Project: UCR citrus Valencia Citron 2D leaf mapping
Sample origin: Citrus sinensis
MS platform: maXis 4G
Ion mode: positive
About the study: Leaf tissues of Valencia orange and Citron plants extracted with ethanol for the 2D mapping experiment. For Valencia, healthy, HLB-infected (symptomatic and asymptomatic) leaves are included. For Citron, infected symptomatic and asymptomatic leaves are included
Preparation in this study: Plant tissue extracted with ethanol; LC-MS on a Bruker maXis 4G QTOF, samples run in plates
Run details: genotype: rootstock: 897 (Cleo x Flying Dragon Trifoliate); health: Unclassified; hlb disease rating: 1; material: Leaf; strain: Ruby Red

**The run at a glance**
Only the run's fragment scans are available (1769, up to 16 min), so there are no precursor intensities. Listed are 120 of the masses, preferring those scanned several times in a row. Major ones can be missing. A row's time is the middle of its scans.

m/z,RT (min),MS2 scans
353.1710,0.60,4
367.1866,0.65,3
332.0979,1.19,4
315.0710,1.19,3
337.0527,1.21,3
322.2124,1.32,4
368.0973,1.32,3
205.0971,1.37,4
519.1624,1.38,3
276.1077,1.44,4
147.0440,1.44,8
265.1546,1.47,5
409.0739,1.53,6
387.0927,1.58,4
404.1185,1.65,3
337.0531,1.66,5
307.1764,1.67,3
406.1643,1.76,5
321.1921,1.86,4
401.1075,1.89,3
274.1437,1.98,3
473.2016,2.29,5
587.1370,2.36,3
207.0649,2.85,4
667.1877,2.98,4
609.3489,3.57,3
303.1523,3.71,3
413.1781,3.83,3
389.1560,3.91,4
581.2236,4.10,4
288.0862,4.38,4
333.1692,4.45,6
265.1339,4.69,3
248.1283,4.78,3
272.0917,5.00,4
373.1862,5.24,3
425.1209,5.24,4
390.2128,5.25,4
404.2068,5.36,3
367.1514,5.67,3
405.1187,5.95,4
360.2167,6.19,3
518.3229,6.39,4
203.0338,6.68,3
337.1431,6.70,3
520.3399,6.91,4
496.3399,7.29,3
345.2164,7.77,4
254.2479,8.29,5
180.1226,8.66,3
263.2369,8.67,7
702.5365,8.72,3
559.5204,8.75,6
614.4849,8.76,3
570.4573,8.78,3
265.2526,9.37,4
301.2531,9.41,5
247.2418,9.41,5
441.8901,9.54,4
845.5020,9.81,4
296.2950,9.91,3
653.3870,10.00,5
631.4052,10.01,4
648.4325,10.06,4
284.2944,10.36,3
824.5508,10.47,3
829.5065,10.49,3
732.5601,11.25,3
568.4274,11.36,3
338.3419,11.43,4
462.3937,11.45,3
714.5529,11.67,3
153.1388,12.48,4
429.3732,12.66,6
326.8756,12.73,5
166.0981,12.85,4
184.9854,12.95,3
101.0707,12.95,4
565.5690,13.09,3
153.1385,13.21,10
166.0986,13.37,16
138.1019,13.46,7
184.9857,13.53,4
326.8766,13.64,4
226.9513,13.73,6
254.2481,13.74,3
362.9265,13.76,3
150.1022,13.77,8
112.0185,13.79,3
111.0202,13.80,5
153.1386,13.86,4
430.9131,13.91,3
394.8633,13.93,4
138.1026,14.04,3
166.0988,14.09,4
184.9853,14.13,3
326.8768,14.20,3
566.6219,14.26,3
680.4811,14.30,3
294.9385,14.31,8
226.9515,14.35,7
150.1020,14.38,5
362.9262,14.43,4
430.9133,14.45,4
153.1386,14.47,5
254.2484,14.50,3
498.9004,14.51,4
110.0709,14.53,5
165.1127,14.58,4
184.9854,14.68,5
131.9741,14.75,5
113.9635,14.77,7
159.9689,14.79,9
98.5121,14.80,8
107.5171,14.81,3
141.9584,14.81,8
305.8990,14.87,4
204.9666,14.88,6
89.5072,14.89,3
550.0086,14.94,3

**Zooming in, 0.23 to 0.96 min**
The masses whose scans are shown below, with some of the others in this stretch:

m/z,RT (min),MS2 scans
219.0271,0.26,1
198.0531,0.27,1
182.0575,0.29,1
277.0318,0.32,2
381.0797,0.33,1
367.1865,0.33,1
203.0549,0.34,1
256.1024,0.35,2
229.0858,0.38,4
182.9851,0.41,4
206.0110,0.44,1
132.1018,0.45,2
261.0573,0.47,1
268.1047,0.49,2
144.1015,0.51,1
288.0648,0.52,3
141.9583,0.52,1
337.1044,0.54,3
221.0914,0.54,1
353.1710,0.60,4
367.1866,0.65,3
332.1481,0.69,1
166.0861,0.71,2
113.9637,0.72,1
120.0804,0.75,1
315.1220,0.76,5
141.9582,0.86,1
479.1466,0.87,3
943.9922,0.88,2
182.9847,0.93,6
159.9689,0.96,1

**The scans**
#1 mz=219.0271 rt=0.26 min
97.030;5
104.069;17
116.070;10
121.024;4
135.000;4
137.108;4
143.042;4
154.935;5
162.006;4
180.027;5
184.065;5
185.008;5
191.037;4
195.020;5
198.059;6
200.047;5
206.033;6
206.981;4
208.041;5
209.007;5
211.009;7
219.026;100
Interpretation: Unassigned.

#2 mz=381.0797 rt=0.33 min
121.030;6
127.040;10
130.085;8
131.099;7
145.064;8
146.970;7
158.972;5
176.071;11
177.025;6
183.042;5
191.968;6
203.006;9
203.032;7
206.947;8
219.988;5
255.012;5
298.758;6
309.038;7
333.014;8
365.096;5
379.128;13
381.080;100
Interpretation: Ion formula C12H22KO11+; adduct and structure open. This ion alone may not settle the call.

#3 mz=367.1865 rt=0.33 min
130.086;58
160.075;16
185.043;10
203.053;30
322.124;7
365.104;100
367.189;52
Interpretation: Ion C18H27N2O6+, likely [M+H]+ of C18H26N2O6; structure open. This scan alone may not settle the call.
Peak formulas, by exact mass:
  367.189 C18H27N2O6+ (precursor)
  203.053 C8H11O6+
  185.043 C8H9O5+
  160.075 C10H10NO+
  130.086 C6H12NO2+
Candidates for C18H26N2O6 [M+H]+, with the chance of each:
  CN(C)CCc1c[nH]c2ccc(OC3OC(CO)C(O)C(O)C3O)cc12 (0.40)
  CN(C)CCc1c[nH]c2cc(OC3OC(CO)C(O)C(O)C3O)ccc12 (0.15)
  CN(C)CCc1c[nH]c2cccc(OC3(CO)OC(CO)C(O)C3O)c12 (0.04)
  something else (0.41)

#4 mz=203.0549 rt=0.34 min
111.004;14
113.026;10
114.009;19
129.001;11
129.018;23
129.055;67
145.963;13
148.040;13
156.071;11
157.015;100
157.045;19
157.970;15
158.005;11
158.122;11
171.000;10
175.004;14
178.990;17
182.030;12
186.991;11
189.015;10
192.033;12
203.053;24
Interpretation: Ion formula C8H11O6+; adduct and structure open. Much of the strong signal is not assigned to this ion.

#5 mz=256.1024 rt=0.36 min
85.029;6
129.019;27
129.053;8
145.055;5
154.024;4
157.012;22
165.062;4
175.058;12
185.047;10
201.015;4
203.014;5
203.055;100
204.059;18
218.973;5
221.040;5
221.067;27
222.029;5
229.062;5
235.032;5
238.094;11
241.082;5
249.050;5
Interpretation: Tentative composition C8H18NO8+. This scan alone may not settle the call.
Peak formulas, by exact mass:
  221.067 C8H13O7+ (loss of H2O + NH3)
  203.055 C8H11O6+ (loss of 2 H2O + NH3)
  175.058 C7H11O5+
  157.012 C6H5O5+
  129.019 C5H5O4+
  85.029 C4H5O2+

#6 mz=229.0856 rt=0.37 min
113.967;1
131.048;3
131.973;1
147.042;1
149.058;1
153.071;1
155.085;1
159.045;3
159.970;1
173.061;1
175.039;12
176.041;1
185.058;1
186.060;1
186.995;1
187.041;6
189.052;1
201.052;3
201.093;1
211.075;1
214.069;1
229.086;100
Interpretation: Ion C14H13O3+, likely [M+H]+ of C14H12O3; structure open. This scan alone may not settle the call.
Peak formulas, by exact mass:
  229.086 C14H13O3+ (precursor)
  211.075 C14H11O2+ (loss of H2O)
  201.052 C12H9O3+ (loss of C2H4)
  185.058 C12H9O2+ (loss of C2H4O)
  175.039 C10H7O3+ (loss of C4H6)
  155.085 C12H11+ (loss of C2H2O3)
  153.071 C12H9+ (loss of C2H4O3)
  149.058 C9H9O2+ (loss of C5H4O)
  131.048 C9H7O+ (loss of C5H6O2)
Candidates for C14H12O3 [M+H]+, with the chance of each:
  Seselin, CC1(C)C=Cc2c(ccc3ccc(=O)oc23)O1 (0.17)
  Xanthyletin, CC1(C)C=Cc2cc3ccc(=O)oc3cc2O1 (0.10)
  something else (0.73)

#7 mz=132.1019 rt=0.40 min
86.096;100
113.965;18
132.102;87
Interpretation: Ion C6H14NO2+, likely [M+H]+ of C6H13NO2; structure open.
Peak formulas, by exact mass:
  132.102 C6H14NO2+ (precursor)
  86.096 C5H12N+ (loss of CH2O2)
Candidates for C6H13NO2 [M+H]+, with the chance of each:
  Leucine, CC(C)CC(N)C(=O)O (0.46)
  Isoleucine, CCC(C)C(N)C(=O)O (0.10)
  something else (0.44)

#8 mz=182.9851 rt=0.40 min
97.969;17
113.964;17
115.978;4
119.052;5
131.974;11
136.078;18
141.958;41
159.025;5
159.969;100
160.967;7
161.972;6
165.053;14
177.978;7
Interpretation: Reads as inorganic or metal-containing ion.

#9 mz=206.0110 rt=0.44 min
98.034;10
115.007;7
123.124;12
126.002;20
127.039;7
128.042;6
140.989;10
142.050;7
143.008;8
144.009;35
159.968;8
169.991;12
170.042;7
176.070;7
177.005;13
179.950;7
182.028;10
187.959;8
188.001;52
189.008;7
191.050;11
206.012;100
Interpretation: Tentative composition C6H8NO5S+. This spectrum alone may not be enough to confirm it.

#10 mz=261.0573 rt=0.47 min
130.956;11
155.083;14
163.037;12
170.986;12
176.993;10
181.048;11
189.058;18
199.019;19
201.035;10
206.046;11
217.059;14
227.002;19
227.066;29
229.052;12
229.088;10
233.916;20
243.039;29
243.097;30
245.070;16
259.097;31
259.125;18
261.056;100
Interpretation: Tentative composition C8H14NaO8+. This ion alone may not settle the call. Much of the strong signal is not assigned to this ion.

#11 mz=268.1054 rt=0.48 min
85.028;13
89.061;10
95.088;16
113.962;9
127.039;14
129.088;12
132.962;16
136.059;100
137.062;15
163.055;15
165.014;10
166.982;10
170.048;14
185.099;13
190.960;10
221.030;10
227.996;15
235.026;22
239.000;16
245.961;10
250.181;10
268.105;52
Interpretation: Ion formula C10H14N5O4+; adduct and structure open. This scan alone may not settle the call.

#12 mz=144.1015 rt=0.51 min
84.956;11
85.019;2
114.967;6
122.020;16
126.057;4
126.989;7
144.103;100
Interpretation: Tentative composition C7H14NO2+.

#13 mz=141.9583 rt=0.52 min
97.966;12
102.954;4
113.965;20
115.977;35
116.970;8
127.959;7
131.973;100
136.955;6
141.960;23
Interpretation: Reads as inorganic or metal-containing ion.

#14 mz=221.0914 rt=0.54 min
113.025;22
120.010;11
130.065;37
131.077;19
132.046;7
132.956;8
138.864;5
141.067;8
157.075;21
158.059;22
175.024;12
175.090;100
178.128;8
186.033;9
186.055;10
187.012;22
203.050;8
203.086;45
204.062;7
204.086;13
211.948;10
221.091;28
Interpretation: Ion formula C11H13N2O3+; adduct and structure open. This scan alone may not settle the call.

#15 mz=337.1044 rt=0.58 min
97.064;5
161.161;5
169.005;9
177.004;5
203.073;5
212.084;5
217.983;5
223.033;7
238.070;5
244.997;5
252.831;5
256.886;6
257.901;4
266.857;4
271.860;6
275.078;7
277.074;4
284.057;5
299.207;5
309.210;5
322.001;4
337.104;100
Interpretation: Tentative composition C16H21N2O2S2+. This scan alone may not settle the call.

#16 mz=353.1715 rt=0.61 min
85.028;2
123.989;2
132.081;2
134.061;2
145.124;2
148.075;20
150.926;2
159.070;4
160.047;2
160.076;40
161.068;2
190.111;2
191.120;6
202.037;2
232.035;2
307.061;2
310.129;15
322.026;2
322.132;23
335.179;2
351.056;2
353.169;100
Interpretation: Tentatively CNCCc1c[nH]c2ccc(OC3OC(CO)C(O)C(O)C3O)cc12 or a related isomer (C17H24N2O6, [M+H]+).
Peak formulas, by exact mass:
  353.169 C17H25N2O6+ (precursor)
  310.129 C15H20NO6+ (loss of C2H5N)
  160.076 C10H10NO+
  148.075 C9H10NO+
  134.061 C8H8NO+
  132.081 C9H10N+
  123.989 CH2NO6+
  85.028 C4H5O2+

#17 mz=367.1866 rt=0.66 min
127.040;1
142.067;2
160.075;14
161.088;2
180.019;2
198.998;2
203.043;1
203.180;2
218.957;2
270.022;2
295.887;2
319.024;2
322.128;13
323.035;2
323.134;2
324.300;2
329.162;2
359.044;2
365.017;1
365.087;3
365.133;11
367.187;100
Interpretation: Ion C18H27N2O6+, likely [M+H]+ of C18H26N2O6; structure open. This scan alone may not settle the call.
Peak formulas, by exact mass:
  367.187 C18H27N2O6+ (precursor)
  322.128 C16H20NO6+ (loss of C2H7N)
  203.180 C15H23+
  160.075 C10H10NO+
Candidates for C18H26N2O6 [M+H]+, with the chance of each:
  CN(C)CCc1c[nH]c2ccc(OC3OC(CO)C(O)C(O)C3O)cc12 (0.48)
  CN(C)CCc1c[nH]c2cc(OC3OC(CO)C(O)C(O)C3O)ccc12 (0.17)
  something else (0.35)

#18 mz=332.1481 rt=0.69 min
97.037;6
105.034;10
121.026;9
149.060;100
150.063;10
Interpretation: Ion C18H22NO5+, likely [M+NH4]+ of C18H18O5; structure open. This scan alone may not settle the call.
Peak formulas, by exact mass:
  149.060 C9H9O2+
  105.034 C7H5O+
Candidates for C18H18O5 [M+NH4]+, with the chance of each:
  Diethylene glycol dibenzoate, O=C(OCCOCCOC(=O)c1ccccc1)c1ccccc1 (0.32)
  something else (0.68)

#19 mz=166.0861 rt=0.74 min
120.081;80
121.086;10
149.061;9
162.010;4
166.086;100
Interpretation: Ion C9H12NO2+, likely [M+H]+ of C9H11NO2; structure open. This scan alone may not settle the call.
Peak formulas, by exact mass:
  166.086 C9H12NO2+ (precursor)
  120.081 C8H10N+ (loss of CH2O2)
Candidates for C9H11NO2 [M+H]+, with the chance of each:
  Phenylalanine, NC(Cc1ccccc1)C(=O)O (0.12)
  2,3,6,7-tetrahydro-1H-indole-2-carboxylic acid, O=C(O)C1CC2=C(CCC=C2)N1 (0.03)
  something else (0.85)

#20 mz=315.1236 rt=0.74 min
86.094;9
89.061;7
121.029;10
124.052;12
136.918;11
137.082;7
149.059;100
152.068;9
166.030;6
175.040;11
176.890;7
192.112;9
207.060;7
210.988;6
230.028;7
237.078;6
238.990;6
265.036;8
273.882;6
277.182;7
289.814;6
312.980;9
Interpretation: Tentatively Diethylene glycol dibenzoate, O=C(OCCOCCOC(=O)c1ccccc1)c1ccccc1 or a related isomer (C18H18O5, [M+H]+).
Peak formulas, by exact mass:
  149.059 C9H9O2+
  121.029 C7H5O2+
Candidates for C18H18O5 [M+H]+, with the chance of each:
  Diethylene glycol dibenzoate, O=C(OCCOCCOC(=O)c1ccccc1)c1ccccc1 (0.43)
  something else (0.57)

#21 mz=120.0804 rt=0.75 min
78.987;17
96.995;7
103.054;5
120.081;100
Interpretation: Tentative composition C8H10N+.

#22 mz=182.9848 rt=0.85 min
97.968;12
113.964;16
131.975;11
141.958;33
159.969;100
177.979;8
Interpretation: Reads as inorganic or metal-containing ion.

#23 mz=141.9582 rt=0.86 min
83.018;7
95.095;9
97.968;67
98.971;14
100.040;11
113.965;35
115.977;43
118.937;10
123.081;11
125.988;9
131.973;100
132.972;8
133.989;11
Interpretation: Reads as inorganic or metal-containing ion.

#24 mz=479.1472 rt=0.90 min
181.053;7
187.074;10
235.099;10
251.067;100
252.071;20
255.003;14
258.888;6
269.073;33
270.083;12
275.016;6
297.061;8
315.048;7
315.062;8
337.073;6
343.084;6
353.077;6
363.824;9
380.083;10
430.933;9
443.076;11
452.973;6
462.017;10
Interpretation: Ion formula C28H24NaO6+; adduct and structure open. This scan alone may not settle the call.
Peak formulas, by exact mass:
  337.073 C19H13O6+
  251.067 C14H12NaO3+

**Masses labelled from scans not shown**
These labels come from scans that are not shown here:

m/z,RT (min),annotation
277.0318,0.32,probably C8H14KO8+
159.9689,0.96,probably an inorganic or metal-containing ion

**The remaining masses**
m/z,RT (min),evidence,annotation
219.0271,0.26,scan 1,unknown
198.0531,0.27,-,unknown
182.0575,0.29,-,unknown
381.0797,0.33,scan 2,probably C12H22KO11+
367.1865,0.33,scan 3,probably C18H26N2O6 [M+H]+
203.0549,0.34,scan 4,probably C8H11O6+ (the spectrum may be mixed)
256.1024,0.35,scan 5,tentatively C8H18NO8+
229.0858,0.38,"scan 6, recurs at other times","probably C14H12O3 [M+H]+ (perhaps background, or a peak's tail)"
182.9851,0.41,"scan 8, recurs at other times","probably an inorganic or metal-containing ion (perhaps background, or a peak's tail)"
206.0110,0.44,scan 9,tentatively C6H8NO5S+
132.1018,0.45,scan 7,probably C6H13NO2 [M+H]+
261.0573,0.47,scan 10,tentatively C8H14NaO8+ (the spectrum may be mixed)
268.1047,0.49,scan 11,probably C10H14N5O4+
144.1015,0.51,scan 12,tentatively C7H14NO2+
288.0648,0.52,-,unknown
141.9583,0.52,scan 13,probably an inorganic or metal-containing ion
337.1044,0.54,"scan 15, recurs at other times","tentatively C16H21N2O2S2+ (perhaps background, or a peak's tail)"
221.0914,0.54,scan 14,probably C11H13N2O3+
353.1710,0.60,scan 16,"tentatively CNCCc1c[nH]c2ccc(OC3OC(CO)C(O)C(O)C3O)cc12 or an isomer, C17H24N2O6 [M+H]+"
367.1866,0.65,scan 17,probably C18H26N2O6 [M+H]+
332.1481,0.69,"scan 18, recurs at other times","probably C18H18O5 [M+NH4]+ (perhaps background, or a peak's tail)"
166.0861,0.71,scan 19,probably C9H11NO2 [M+H]+
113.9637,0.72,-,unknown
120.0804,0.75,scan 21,tentatively C8H10N+
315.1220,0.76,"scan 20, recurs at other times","tentatively Diethylene glycol dibenzoate or an isomer, C18H18O5 [M+H]+, usually a lab contaminant (perhaps background, or a peak's tail)"
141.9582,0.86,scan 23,probably an inorganic or metal-containing ion
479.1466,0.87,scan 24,probably C28H24NaO6+
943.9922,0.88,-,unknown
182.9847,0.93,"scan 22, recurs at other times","probably an inorganic or metal-containing ion (perhaps background, or a peak's tail)"